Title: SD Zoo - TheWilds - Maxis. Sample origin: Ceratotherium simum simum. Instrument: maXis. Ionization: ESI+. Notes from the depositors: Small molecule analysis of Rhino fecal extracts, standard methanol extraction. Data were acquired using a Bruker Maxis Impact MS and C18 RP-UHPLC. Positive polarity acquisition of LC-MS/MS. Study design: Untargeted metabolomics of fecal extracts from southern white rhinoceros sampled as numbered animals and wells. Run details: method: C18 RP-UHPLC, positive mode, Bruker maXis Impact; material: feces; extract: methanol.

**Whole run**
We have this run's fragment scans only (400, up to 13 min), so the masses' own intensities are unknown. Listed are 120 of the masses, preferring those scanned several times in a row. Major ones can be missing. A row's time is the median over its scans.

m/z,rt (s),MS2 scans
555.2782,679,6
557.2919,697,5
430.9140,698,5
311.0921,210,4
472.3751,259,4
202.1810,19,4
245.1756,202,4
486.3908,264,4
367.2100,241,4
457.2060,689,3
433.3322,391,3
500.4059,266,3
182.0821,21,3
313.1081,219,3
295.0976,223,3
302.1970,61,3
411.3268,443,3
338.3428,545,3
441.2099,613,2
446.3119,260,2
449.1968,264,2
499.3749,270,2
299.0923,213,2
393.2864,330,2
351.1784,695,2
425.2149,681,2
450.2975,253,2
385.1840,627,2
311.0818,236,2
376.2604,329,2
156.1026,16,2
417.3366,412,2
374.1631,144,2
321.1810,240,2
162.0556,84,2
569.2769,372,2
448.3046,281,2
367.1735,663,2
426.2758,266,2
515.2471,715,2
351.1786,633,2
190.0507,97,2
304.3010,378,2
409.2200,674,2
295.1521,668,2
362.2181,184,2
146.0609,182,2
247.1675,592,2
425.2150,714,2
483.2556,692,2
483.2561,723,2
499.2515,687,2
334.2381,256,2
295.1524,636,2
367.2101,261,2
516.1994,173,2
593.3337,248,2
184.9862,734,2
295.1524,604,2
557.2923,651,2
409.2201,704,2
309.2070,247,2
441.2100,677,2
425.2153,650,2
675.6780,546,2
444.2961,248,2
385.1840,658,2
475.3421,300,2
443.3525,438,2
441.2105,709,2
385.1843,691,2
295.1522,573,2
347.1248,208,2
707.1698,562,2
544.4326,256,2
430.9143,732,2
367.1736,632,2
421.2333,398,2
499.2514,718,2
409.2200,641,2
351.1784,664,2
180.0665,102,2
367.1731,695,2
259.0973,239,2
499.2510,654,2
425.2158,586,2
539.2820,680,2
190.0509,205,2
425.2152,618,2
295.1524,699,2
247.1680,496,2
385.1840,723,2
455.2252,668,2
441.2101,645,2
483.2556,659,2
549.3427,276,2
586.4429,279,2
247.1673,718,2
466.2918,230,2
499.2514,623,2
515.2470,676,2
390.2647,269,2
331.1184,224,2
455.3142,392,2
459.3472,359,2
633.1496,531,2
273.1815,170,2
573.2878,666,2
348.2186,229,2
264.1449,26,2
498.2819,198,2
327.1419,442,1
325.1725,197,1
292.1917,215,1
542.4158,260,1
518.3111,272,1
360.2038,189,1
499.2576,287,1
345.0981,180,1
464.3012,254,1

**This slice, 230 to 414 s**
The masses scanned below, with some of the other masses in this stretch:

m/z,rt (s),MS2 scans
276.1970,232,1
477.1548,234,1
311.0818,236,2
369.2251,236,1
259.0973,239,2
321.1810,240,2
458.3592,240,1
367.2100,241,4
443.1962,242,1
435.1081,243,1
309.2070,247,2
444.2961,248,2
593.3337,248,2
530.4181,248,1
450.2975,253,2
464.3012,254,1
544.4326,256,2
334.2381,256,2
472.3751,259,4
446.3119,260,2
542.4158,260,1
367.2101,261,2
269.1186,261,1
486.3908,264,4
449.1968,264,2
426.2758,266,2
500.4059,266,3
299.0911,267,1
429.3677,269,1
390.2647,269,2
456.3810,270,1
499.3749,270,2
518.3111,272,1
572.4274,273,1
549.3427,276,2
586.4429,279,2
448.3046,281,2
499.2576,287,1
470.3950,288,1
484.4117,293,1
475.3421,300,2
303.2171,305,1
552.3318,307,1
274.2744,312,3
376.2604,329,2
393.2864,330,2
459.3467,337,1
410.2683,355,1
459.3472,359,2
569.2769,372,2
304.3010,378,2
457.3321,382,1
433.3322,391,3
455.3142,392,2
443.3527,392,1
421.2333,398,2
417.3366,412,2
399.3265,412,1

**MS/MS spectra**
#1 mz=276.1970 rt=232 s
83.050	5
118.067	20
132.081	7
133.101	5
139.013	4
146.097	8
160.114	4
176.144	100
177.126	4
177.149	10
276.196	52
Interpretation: Composition C17H26NO2+; not identified further. Estimated probability 0.99.
Annotated peaks:
- m/z 276.196 precursor
- m/z 176.144 C12H18N+ (loss of C5H8O2)
- m/z 146.097 C10H12N+ (loss of C7H14O2)
- m/z 133.101 C10H13+ (loss of C7H13NO2)
- m/z 132.081 C9H10N+ (loss of C8H16O2)
- m/z 118.067 C8H8N+ (loss of C9H18O2)
- m/z 83.050 C5H7O+ (loss of C12H19NO)

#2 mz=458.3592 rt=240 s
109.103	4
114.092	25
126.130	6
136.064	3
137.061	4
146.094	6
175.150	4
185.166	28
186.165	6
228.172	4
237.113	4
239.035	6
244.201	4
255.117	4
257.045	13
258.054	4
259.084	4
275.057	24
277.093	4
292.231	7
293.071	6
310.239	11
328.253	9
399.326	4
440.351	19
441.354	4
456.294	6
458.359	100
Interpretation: Precursor loses H2O to 440.351. Small ions: 126.130 C8H16N+, 109.103 C8H13+.

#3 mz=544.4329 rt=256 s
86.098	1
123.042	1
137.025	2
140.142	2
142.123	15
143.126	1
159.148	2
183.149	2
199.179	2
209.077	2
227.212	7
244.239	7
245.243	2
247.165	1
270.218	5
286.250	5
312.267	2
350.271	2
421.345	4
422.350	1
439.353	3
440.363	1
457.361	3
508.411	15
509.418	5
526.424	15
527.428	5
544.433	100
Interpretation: Precursor loses H2O to 526.424, 2 H2O to 508.411. Tentative formulas, best first: C29H58N3O6+, score 0.63. The first would be C29H57N3O6 as [M+H]+. Under C29H58N3O6+: peaks explained: 526.424 C29H56N3O5+, 508.411 C29H54N3O4+, 457.361 C25H49N2O5+, 439.353 C25H47N2O4+, 312.267 C17H34N3O2+, 286.250 C15H32N3O2+, 270.218 C14H28N3O2+, 247.165 C11H23N2O4+, 244.239 C13H30N3O+, 227.212 C13H27N2O+, 209.077 C6H13N2O6+, 199.179 C11H23N2O+, 183.149 C10H19N2O+, 142.123 C8H16NO+, 140.142 C9H18N+, 137.025 C7H5O3+, 86.098 C5H12N+.

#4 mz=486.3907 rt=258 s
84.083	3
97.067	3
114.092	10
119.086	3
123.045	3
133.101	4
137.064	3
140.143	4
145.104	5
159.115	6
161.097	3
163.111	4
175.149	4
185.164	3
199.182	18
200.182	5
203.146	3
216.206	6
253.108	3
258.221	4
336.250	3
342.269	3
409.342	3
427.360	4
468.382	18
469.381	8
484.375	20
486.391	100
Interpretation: C26H52N3O5+; most likely C26H51N3O5 as [M+H]+. No structure assigned. A better scan would help confirm this. Estimated probability 0.80.
Annotated peaks:
- m/z 486.391 precursor
- m/z 468.382 C26H50N3O4+ (loss of H2O)
- m/z 427.360 C24H47N2O4+ (loss of C2H5NO)
- m/z 409.342 C24H45N2O3+ (loss of C2H7NO2)
- m/z 342.269 C19H36NO4+ (loss of C7H16N2O)
- m/z 336.250 C15H34N3O5+ (loss of C11H18)
- m/z 253.108 C13H17O5+
- m/z 216.206 C11H26N3O+
- m/z 203.146 C14H19O+
- m/z 199.182 C11H23N2O+
- m/z 185.164 C10H21N2O+
- m/z 175.149 C13H19+
- m/z 161.097 C11H13O+
- m/z 159.115 C7H15N2O2+
- m/z 140.143 C9H18N+
- m/z 133.101 C10H13+
- m/z 119.086 C9H11+
- m/z 114.092 C6H12NO+
- m/z 97.067 C6H9O+

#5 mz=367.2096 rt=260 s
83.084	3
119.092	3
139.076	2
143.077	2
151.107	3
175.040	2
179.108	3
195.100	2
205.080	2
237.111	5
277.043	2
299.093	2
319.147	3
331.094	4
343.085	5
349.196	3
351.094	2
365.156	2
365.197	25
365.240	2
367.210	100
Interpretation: Small ions: 151.107 C5H15N2O3+, 83.084 C6H11+. Tentative formulas, best first: C16H27N6O4+, score 0.09.

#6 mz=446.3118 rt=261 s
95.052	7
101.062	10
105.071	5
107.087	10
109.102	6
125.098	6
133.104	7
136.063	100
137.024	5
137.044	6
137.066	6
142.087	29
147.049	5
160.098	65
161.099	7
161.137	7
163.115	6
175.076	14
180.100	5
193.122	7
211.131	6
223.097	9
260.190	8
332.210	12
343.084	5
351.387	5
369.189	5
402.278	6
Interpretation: Small ions: 125.098 C8H13O+, 107.087 C8H11+, 105.071 C8H9+.

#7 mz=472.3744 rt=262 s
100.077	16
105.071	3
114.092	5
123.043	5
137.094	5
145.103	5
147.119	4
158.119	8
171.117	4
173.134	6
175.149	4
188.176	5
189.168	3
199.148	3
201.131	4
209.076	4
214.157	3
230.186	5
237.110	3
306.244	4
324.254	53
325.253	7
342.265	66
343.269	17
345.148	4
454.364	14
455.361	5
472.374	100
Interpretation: Best ion formula, uncertain: C25H50N3O5+. A better scan would help confirm this. Estimated probability 0.84.
Annotated peaks:
- m/z 472.374 precursor
- m/z 454.364 C25H48N3O4+ (loss of H2O)
- m/z 342.265 C19H36NO4+ (loss of C6H14N2O)
- m/z 306.244 C14H32N3O4+ (loss of C11H18O)
- m/z 230.186 C11H24N3O2+
- m/z 214.157 C10H20N3O2+
- m/z 201.131 C14H17O+
- m/z 199.148 C15H19+
- m/z 188.176 C9H22N3O+
- m/z 175.149 C13H19+
- m/z 173.134 C13H17+
- m/z 171.117 C13H15+
- m/z 158.119 C8H16NO2+
- m/z 147.119 C11H15+
- m/z 145.103 C11H13+
- m/z 137.094 C4H13N2O3+
- m/z 114.092 C6H12NO+
- m/z 105.071 C8H9+
- m/z 100.077 C5H10NO+

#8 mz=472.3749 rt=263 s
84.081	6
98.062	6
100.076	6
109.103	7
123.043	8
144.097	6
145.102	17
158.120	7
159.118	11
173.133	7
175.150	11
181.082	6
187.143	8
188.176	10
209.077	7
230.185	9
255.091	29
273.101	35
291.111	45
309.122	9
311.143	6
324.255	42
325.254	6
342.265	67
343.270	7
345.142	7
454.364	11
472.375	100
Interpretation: Composition C25H50N3O5+; not identified further. A better scan would help confirm this. Estimated probability 0.92.
Annotated peaks:
- m/z 472.375 precursor
- m/z 454.364 C25H48N3O4+ (loss of H2O)
- m/z 342.265 C19H36NO4+ (loss of C6H14N2O)
- m/z 188.176 C9H22N3O+
- m/z 187.143 C9H19N2O2+
- m/z 181.082 C5H13N2O5+
- m/z 175.150 C13H19+
- m/z 173.133 C13H17+
- m/z 159.118 C12H15+
- m/z 158.120 C8H16NO2+
- m/z 145.102 C11H13+
- m/z 109.103 C8H13+
- m/z 100.076 C5H10NO+
- m/z 98.062 C5H8NO+
- m/z 84.081 C5H10N+

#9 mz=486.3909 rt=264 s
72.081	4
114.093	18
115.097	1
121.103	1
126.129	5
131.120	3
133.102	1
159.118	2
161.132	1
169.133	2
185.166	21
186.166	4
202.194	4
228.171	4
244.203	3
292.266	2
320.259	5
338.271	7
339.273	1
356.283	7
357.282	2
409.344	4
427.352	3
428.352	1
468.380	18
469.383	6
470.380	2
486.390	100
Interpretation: C26H52N3O5+; most likely C26H51N3O5 as [M+H]+. No structure assigned. Estimated probability 0.85.
Annotated peaks:
- m/z 486.390 precursor
- m/z 468.380 C26H50N3O4+ (loss of H2O)
- m/z 427.352 C24H47N2O4+ (loss of C2H5NO)
- m/z 409.344 C24H45N2O3+ (loss of C2H7NO2)
- m/z 357.282 C24H37O2+
- m/z 356.283 C20H38NO4+ (loss of C6H14N2O)
- m/z 338.271 C20H36NO3+ (loss of C6H16N2O2)
- m/z 320.259 C15H34N3O4+ (loss of C11H18O)
- m/z 292.266 C19H34NO+ (loss of C7H18N2O4)
- m/z 244.203 C12H26N3O2+
- m/z 228.171 C11H22N3O2+
- m/z 202.194 C10H24N3O+
- m/z 185.166 C10H21N2O+
- m/z 169.133 C9H17N2O+
- m/z 161.132 C12H17+
- m/z 159.118 C12H15+
- m/z 133.102 C10H13+
- m/z 131.120 C6H15N2O+
- m/z 126.129 C8H16N+
- m/z 121.103 C9H13+
- m/z 114.093 C6H12NO+
- m/z 72.081 C4H10N+

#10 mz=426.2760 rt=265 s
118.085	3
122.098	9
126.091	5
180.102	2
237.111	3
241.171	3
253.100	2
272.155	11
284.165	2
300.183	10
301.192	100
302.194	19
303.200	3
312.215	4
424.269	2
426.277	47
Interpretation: Best ion formula, uncertain: C25H36N3O3+. Estimated probability 0.69.
Annotated peaks:
- m/z 426.277 precursor
- m/z 301.192 C18H25N2O2+ (loss of C7H11NO)
- m/z 126.091 C7H12NO+
- m/z 122.098 C8H12N+

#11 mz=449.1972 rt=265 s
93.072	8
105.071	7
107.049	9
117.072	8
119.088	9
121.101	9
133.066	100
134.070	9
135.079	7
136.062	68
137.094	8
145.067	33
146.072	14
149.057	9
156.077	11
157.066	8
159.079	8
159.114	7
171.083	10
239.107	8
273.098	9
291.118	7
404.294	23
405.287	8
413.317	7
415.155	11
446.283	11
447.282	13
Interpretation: C27H29O6+; most likely C27H28O6 as [M+H]+. No structure assigned. A better scan would help confirm this. Estimated probability 0.81.
Annotated peaks:
- m/z 415.155 C26H23O5+
- m/z 239.107 C16H15O2+
- m/z 171.083 C12H11O+
- m/z 157.066 C11H9O+
- m/z 145.067 C10H9O+
- m/z 133.066 C9H9O+
- m/z 121.101 C9H13+
- m/z 119.088 C9H11+
- m/z 117.072 C9H9+
- m/z 107.049 C7H7O+
- m/z 105.071 C8H9+
- m/z 93.072 C7H9+

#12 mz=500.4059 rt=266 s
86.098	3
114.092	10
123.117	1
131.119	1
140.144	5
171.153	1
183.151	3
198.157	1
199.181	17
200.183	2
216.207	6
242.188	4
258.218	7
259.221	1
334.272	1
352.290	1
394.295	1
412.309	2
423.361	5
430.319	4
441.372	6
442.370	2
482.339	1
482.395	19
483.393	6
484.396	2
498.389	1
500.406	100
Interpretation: Best ion formula, uncertain: C27H54N3O5+. Estimated probability 0.51.
Annotated peaks:
- m/z 500.406 precursor
- m/z 482.395 C27H52N3O4+ (loss of H2O)
- m/z 442.370 C24H48N3O4+ (loss of C3H6O)
- m/z 441.372 C25H49N2O4+ (loss of C2H5NO)
- m/z 423.361 C25H47N2O3+ (loss of C2H7NO2)
- m/z 412.309 C23H42NO5+ (loss of C4H12N2)
- m/z 334.272 C16H36N3O4+ (loss of C11H18O)
- m/z 258.218 C13H28N3O2+
- m/z 242.188 C12H24N3O2+
- m/z 216.207 C11H26N3O+
- m/z 199.181 C11H23N2O+
- m/z 183.151 C10H19N2O+
- m/z 140.144 C9H18N+
- m/z 131.119 C6H15N2O+
- m/z 123.117 C9H15+
- m/z 114.092 C6H12NO+
- m/z 86.098 C5H12N+

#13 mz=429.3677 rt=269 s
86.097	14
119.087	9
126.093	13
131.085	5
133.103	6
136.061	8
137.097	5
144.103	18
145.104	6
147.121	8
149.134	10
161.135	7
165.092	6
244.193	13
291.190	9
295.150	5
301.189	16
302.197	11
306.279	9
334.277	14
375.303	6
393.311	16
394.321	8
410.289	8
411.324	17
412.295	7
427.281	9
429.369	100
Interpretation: Small ions: 149.134 C11H17+, 86.097 C5H12N+. Possible markers: 86.097 (leucine or isoleucine immonium).

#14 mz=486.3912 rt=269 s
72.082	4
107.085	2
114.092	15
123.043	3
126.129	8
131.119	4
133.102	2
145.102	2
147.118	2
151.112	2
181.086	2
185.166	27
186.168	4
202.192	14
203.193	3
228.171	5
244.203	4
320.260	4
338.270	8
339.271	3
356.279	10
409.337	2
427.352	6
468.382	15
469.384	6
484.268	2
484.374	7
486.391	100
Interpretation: C26H52N3O5+; most likely C26H51N3O5 as [M+H]+. No structure assigned. Estimated probability 0.84.
Annotated peaks:
- m/z 486.391 precursor
- m/z 468.382 C26H50N3O4+ (loss of H2O)
- m/z 427.352 C24H47N2O4+ (loss of C2H5NO)
- m/z 409.337 C25H45O4+ (loss of CH7N3O)
- m/z 356.279 C20H38NO4+ (loss of C6H14N2O)
- m/z 244.203 C12H26N3O2+
- m/z 228.171 C11H22N3O2+
- m/z 202.192 C10H24N3O+
- m/z 185.166 C10H21N2O+
- m/z 181.086 C10H13O3+
- m/z 151.112 C10H15O+
- m/z 147.118 C11H15+
- m/z 145.102 C11H13+
- m/z 133.102 C10H13+
- m/z 131.119 C6H15N2O+
- m/z 126.129 C8H16N+
- m/z 114.092 C6H12NO+
- m/z 107.085 C8H11+
- m/z 72.082 C4H10N+

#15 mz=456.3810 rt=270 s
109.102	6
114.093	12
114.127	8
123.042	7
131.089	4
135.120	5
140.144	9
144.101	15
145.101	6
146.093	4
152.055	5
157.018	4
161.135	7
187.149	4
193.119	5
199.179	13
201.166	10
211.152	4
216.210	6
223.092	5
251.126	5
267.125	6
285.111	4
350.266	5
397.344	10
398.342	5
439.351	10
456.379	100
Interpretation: Small ions: 140.144 C9H18N+, 114.127 C7H16N+.

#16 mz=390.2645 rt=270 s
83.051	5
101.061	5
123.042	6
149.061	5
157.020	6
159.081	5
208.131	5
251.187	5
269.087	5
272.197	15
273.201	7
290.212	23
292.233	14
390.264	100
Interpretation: Best ion formula, uncertain: C23H36NO4+. A better scan would help confirm this. Estimated probability 0.73.
Annotated peaks:
- m/z 390.264 precursor
- m/z 290.212 C18H28NO2+ (loss of C5H8O2)
- m/z 159.081 C11H11O+
- m/z 149.061 C9H9O2+
- m/z 101.061 C5H9O2+
- m/z 83.051 C5H7O+

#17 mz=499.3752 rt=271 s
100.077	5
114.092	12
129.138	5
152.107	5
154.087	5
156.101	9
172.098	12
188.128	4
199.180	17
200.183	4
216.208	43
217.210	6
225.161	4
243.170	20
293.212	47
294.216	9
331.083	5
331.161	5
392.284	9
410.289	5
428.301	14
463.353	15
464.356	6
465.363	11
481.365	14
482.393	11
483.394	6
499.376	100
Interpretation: Best ion formula, uncertain: C27H51N2O6+. A better scan would help confirm this. Estimated probability 0.75.
Annotated peaks:
- m/z 499.376 precursor
- m/z 481.365 C27H49N2O5+ (loss of H2O)
- m/z 463.353 C27H47N2O4+ (loss of 2 H2O)
- m/z 428.301 C23H42NO6+ (loss of C4H9N)
- m/z 410.289 C23H40NO5+ (loss of C4H11NO)
- m/z 243.170 C12H23N2O3+
- m/z 225.161 C12H21N2O2+
- m/z 199.180 C11H23N2O+
- m/z 188.128 C9H18NO3+
- m/z 172.098 C8H14NO3+
- m/z 154.087 C8H12NO2+
- m/z 152.107 C9H14NO+
- m/z 129.138 C7H17N2+
- m/z 114.092 C6H12NO+
- m/z 100.077 C5H10NO+

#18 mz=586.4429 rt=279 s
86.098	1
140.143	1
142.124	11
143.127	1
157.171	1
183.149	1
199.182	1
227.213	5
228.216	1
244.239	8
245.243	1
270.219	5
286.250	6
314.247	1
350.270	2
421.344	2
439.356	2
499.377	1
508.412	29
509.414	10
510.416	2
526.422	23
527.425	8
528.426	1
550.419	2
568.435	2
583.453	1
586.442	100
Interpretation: Precursor loses C2H4O2 to 526.422. Tentative formulas, best first: C31H60N3O7+, score 0.40.

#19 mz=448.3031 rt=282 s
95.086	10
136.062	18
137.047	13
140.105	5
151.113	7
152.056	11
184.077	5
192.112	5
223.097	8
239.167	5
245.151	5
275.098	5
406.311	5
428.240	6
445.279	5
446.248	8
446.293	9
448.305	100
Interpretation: Best ion formula, uncertain: C26H42NO5+. A better scan would help confirm this. Estimated probability 0.65.
Annotated peaks:
- m/z 448.305 precursor
- m/z 239.167 C14H23O3+
- m/z 223.097 C12H15O4+
- m/z 184.077 C12H10NO+
- m/z 152.056 C4H10NO5+
- m/z 151.113 C10H15O+
- m/z 136.062 C4H10NO4+
- m/z 95.086 C7H11+

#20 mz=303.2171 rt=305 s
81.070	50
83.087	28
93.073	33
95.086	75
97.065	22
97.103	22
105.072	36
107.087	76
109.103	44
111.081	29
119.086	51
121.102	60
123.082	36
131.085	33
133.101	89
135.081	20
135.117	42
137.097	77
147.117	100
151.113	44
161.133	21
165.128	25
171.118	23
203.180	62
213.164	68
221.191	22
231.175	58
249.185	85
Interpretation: Level 4: C16H30O5 | [M+H]+.
Annotated peaks:
- m/z 249.185 C16H25O2+ (loss of 3 H2O)
- m/z 231.175 C16H23O+
- m/z 221.191 C15H25O+
- m/z 213.164 C16H21+
- m/z 203.180 C15H23+
- m/z 171.118 C13H15+
- m/z 165.128 C11H17O+
- m/z 161.133 C12H17+
- m/z 151.113 C10H15O+
- m/z 147.117 C11H15+
- m/z 137.097 C9H13O+
- m/z 135.117 C10H15+
- m/z 135.081 C9H11O+
- m/z 133.101 C10H13+
- m/z 131.085 C10H11+
- m/z 123.082 C8H11O+
- m/z 121.102 C9H13+
- m/z 119.086 C9H11+
- m/z 111.081 C7H11O+ (loss of C9H20O4)
- m/z 109.103 C8H13+ (loss of C8H18O5)
- m/z 107.087 C8H11+
- m/z 105.072 C8H9+
- m/z 97.103 C7H13+
- m/z 97.065 C6H9O+
- m/z 95.086 C7H11+
- m/z 83.087 C6H11+
- m/z 81.070 C6H9+

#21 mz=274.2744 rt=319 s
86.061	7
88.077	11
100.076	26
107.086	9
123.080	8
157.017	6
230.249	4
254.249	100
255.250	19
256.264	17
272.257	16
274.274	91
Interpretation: Composition C16H36NO2+; not identified further.

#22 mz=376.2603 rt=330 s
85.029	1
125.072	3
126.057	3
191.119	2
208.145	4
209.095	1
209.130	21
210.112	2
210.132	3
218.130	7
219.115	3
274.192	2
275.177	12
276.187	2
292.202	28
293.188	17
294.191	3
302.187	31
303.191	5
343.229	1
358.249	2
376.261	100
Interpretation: Likely CC(C)(C)C(=O)Nc1cc(NC(=O)C(C)(C)C)cc(NC(=O)C(C)(C)C)c1 (C21H33N3O3, [M+H]+). Estimated probability 0.71. Likely class: Benzene and substituted derivatives.
Annotated peaks:
- m/z 376.261 precursor
- m/z 358.249 C21H32N3O2+ (loss of H2O)
- m/z 302.187 C17H24N3O2+ (loss of C4H10O)
- m/z 292.202 C16H26N3O2+ (piece *Nc1cc(NC(=O)C(C)(C)C)cc(NC(=O)C(C)(C)C)c1)
- m/z 275.177 C16H23N2O2+ (piece *c1cc(NC(=O)C(C)(C)C)cc(NC(=O)C(C)(C)C)c1)
- m/z 274.192 C16H24N3O+ (loss of C5H10O2)
- m/z 219.115 C12H15N2O2+ (loss of C9H19NO)
- m/z 218.130 C12H16N3O+ (loss of C9H18O2)
- m/z 210.112 C11H16NO3+ (loss of C10H18N2)
- m/z 209.130 C11H17N2O2+ (loss of C10H17NO)
- m/z 208.145 C11H18N3O+ (loss of C10H16O2)
- m/z 191.119 C11H15N2O+ (loss of C10H19NO2)
- m/z 126.057 C6H8NO2+
- m/z 125.072 C6H9N2O+
Possible structures for C21H33N3O3 [M+H]+ (probability):
- CC(C)(C)C(=O)Nc1cc(NC(=O)C(C)(C)C)cc(NC(=O)C(C)(C)C)c1 (71%)
- something else (29%)

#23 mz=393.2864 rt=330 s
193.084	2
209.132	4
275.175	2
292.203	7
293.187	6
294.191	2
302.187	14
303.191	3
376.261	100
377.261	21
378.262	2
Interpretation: Appears at about the same time as scan 22, and the two masses fit one molecule, C21H33N3O3, as [M+H]+ there and [M+NH4]+ here. Tentatively CC(C)(C)C(=O)Nc1cc(NC(=O)C(C)(C)C)cc(NC(=O)C(C)(C)C)c1 (C21H33N3O3, [M+NH4]+). Estimated probability 0.67. Likely class: Benzene and substituted derivatives.
Annotated peaks:
- m/z 376.261 C21H34N3O3+ (loss of NH3)
- m/z 293.187 C16H25N2O3+ (loss of C5H12N2)
- m/z 292.203 C16H26N3O2+ (loss of C5H11NO)
Possible structures for C21H33N3O3 [M+NH4]+ (probability):
- CC(C)(C)C(=O)Nc1cc(NC(=O)C(C)(C)C)cc(NC(=O)C(C)(C)C)c1 (67%)
- N-[3,5-bis(2-methylbutanoylamino)phenyl]-2-methylbutanamide, CCC(C)C(=O)Nc1cc(NC(=O)C(C)CC)cc(NC(=O)C(C)CC)c1 (5%)
- something else (28%)

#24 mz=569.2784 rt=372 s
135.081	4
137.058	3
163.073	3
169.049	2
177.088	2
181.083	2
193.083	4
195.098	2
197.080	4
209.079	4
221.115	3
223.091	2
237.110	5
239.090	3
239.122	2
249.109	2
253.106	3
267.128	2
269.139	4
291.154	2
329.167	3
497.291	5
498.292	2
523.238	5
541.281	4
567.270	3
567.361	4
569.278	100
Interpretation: C33H37N4O5+; most likely C33H36N4O5 as [M+H]+. No structure assigned. A better scan would help confirm this. Estimated probability 0.71.
Annotated peaks:
- m/z 569.278 precursor
- m/z 541.281 C32H37N4O4+ (loss of CO)
- m/z 523.238 C31H31N4O4+ (loss of C2H6O)
- m/z 497.291 C31H37N4O2+ (loss of C2O3)
- m/z 291.154 C19H19N2O+
- m/z 267.128 C15H15N4O+
- m/z 253.106 C13H17O5+
- m/z 239.122 C15H15N2O+
- m/z 239.090 C19H11+
- m/z 221.115 C8H17N2O5+
- m/z 195.098 C6H15N2O5+
- m/z 193.083 C6H13N2O5+
- m/z 181.083 C5H13N2O5+
- m/z 177.088 C6H13N2O4+
- m/z 163.073 C5H11N2O4+
- m/z 137.058 C3H9N2O4+
- m/z 135.081 C9H11O+
Possible structures for C33H36N4O5 [M+H]+ (probability):
- C=CC1C2=Cc3[nH]c(c(CCC(=O)O)c3C)C=c3[nH]c(c(C)c3CCC(=O)O)=Cc3[nH]c(c(=CO)c3C)=CC(=C1C)N2 (15%)
- C=Cc1c2[nH]c(c1C)C=C1NC(Cc3[nH]c(c(CCC(=O)O)c3C)C=c3[nH]c(c(C)c3CCC(=O)O)=C2)C(C)=C1C=O (12%)
- C=Cc1c2[nH]c(c1C)C=c1[nH]c(c(CCC(=O)O)c1C)=Cc1[nH]c(c(C)c1CCC(=O)O)C=c1[nH]c(c(C)c1CO)=C2 (3%)
- something else (70%)

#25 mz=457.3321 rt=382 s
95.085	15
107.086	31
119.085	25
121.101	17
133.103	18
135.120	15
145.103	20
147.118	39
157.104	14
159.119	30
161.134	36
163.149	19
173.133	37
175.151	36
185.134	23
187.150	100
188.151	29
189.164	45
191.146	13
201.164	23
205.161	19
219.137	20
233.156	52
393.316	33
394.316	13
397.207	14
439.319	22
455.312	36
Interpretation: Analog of Platanic acid (CC(=O)C1CCC2(C(=O)O)CCC3(C)C(CCC4C5(C)CCC(O)C(C)(C)C5CCC43C)C12); mass difference -2.0157, -H2. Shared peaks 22, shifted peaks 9. So [M+H]+ of C29H44O4. The scaffold is a hypothesis.
Annotated peaks:
- m/z 439.319 C29H43O3+ (loss of H2O)
- m/z 393.316 C28H41O+ (loss of CH2O2 + H2O)
- m/z 233.156 C15H21O2+
- m/z 219.137 C14H19O2+
- m/z 205.161 C14H21O+
- m/z 201.164 C15H21+
- m/z 191.146 C13H19O+
- m/z 189.164 C14H21+
- m/z 187.150 C14H19+
- m/z 185.134 C14H17+
- m/z 175.151 C13H19+
- m/z 173.133 C13H17+
- m/z 163.149 C12H19+
- m/z 161.134 C12H17+
- m/z 159.119 C12H15+
- m/z 157.104 C12H13+
- m/z 147.118 C11H15+
- m/z 145.103 C11H13+
- m/z 133.103 C10H13+
- m/z 121.101 C9H13+
- m/z 119.085 C9H11+
- m/z 107.086 C8H11+
- m/z 95.085 C7H11+

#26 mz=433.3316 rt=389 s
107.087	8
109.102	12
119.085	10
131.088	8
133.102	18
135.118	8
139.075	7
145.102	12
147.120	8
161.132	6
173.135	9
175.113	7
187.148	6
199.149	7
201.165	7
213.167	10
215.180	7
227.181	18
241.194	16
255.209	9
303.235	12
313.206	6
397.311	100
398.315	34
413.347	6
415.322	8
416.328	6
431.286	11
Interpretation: Likely trihydroxycholestanoic acid, CC(CCCC(C)C1CCC2C3C(O)CC4CC(O)CCC4(C)C3CC(O)C12C)C(=O)O or a close isomer (C27H46O5, [M+H-H2O]+). Estimated probability 0.81. Likely class: Steroids and steroid derivatives.
Annotated peaks:
- m/z 415.322 C27H43O3+ (loss of H2O)
- m/z 397.311 C27H41O2+ (loss of 2 H2O)
- m/z 303.235 C20H31O2+ (loss of C7H14O2)
- m/z 241.194 C18H25+ (loss of C9H20O4)
- m/z 227.181 C17H23+
- m/z 215.180 C16H23+
- m/z 213.167 C16H21+
- m/z 201.165 C15H21+
- m/z 199.149 C15H19+
- m/z 187.148 C14H19+
- m/z 175.113 C12H15O+
- m/z 173.135 C13H17+
- m/z 161.132 C12H17+
- m/z 145.102 C11H13+
- m/z 139.075 C8H11O2+
- m/z 135.118 C10H15+
- m/z 133.102 C10H13+
- m/z 131.088 C10H11+
- m/z 119.085 C9H11+
- m/z 109.102 C8H13+
- m/z 107.087 C8H11+
Possible structures (probability):
- trihydroxycholestanoic acid, CC(CCCC(C)C1CCC2C3C(O)CC4CC(O)CCC4(C)C3CC(O)C12C)C(=O)O as [M+H-H2O]+ (13%)
- 3beta,7alpha-Dihydroxy-5-cholestenoate, CC(CCCC(C)C1CCC2C3C(O)C=C4CC(O)CCC4(C)C3CCC12C)C(=O)O as [M+H]+ (4%)
- 3beta,4beta-dihydroxycholest-5-en-26-oate, CC(CCCC(C)C1CCC2C3CC=C4C(O)C(O)CCC4(C)C3CCC12C)C(=O)O as [M+H]+ (4%)
- something else (79%)

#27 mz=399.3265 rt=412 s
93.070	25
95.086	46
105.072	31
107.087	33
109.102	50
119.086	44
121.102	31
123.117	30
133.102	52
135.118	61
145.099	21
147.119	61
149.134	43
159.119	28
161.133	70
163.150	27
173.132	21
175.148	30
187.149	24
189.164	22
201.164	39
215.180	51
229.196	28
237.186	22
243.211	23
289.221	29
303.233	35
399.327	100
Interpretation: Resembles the [M+H-H2O]+ spectrum of 26-Hydroxycholesterol (CC(CO)CCCC(C)C1CCC2C3CC=C4CC(O)CCC4(C)C3CCC12C, m/z 385.3465); the precursor differs by +O -H2. (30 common, 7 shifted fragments) That gives C27H43O2+. Likely change: CH2 oxidized to a carbonyl. Treat the relationship as a lead only.
Annotated peaks:
- m/z 399.327 precursor
- m/z 303.233 C20H31O2+ (loss of C7H12)
- m/z 289.221 C19H29O2+ (loss of C8H14)
- m/z 243.211 C18H27+ (loss of C9H16O2)
- m/z 237.186 C15H25O2+ (loss of C12H18)
- m/z 229.196 C17H25+ (loss of C10H18O2)
- m/z 215.180 C16H23+ (loss of C11H20O2)
- m/z 201.164 C15H21+ (loss of C12H22O2)
- m/z 189.164 C14H21+
- m/z 187.149 C14H19+
- m/z 175.148 C13H19+
- m/z 173.132 C13H17+
- m/z 163.150 C12H19+
- m/z 161.133 C12H17+
- m/z 159.119 C12H15+
- m/z 149.134 C11H17+
- m/z 147.119 C11H15+
- m/z 135.118 C10H15+
- m/z 133.102 C10H13+
- m/z 123.117 C9H15+
- m/z 121.102 C9H13+
- m/z 119.086 C9H11+
- m/z 109.102 C8H13+
- m/z 107.087 C8H11+
- m/z 105.072 C8H9+
- m/z 95.086 C7H11+

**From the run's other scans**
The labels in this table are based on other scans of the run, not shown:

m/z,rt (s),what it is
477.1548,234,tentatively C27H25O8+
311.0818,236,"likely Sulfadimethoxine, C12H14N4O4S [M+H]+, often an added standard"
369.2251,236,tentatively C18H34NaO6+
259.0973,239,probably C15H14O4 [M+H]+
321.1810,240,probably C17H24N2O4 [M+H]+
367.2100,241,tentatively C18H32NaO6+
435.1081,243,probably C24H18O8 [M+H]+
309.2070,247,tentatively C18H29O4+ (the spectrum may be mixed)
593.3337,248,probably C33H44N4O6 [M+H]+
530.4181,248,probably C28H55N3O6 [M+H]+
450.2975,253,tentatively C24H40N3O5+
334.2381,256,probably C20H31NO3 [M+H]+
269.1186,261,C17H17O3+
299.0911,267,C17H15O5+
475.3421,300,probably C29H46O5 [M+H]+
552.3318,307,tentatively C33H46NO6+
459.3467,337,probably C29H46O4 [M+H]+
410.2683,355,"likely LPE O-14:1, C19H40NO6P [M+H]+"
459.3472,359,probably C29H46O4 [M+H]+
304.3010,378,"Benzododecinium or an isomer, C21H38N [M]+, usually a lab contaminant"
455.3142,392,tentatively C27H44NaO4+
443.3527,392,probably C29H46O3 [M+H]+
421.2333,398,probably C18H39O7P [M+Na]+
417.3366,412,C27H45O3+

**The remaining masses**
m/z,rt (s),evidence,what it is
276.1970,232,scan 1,C17H26NO2+
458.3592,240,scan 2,unlabelled
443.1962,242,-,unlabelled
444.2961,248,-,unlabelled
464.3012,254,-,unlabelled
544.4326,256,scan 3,unlabelled
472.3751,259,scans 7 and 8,tentatively C25H50N3O5+
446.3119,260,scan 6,unlabelled
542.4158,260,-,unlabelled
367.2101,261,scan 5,unlabelled
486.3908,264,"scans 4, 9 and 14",probably C26H51N3O5 [M+H]+
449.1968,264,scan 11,probably C27H28O6 [M+H]+
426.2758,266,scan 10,tentatively C25H36N3O3+
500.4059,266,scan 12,tentatively C27H54N3O5+
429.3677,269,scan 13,unlabelled
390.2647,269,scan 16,tentatively C23H36NO4+
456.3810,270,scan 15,unlabelled
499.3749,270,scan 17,tentatively C27H51N2O6+
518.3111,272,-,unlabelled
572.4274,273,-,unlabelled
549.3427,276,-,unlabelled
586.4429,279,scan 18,unlabelled
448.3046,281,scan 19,tentatively C26H42NO5+
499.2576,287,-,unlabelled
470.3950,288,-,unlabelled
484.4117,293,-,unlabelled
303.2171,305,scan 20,probably C16H30O5 [M+H]+
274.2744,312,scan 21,probably C16H36NO2+
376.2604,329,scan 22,"likely CC(C)(C)C(=O)Nc1cc(NC(=O)C(C)(C)C)cc(NC(=O)C(C)(C)C)c1, C21H33N3O3 [M+H]+, usually a lab contaminant"
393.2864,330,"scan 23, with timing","probably [M+NH4]+ of the molecule that gives 376.2604 (C21H33N3O3), usually a lab contaminant"
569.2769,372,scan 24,probably C33H36N4O5 [M+H]+
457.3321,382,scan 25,probably C29H44O4 [M+H]+
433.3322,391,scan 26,"likely trihydroxycholestanoic acid or an isomer, C27H46O5 [M+H-H2O]+"
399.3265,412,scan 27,C27H43O2+

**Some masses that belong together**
- At 329 s, 2 masses probably come from one molecule, likely CC(C)(C)C(=O)Nc1cc(NC(=O)C(C)(C)C)cc(NC(=O)C(C)(C)C)c1 (C21H33N3O3), usually a lab contaminant: 376.2604 [M+H]+ and 393.2864 [M+NH4]+.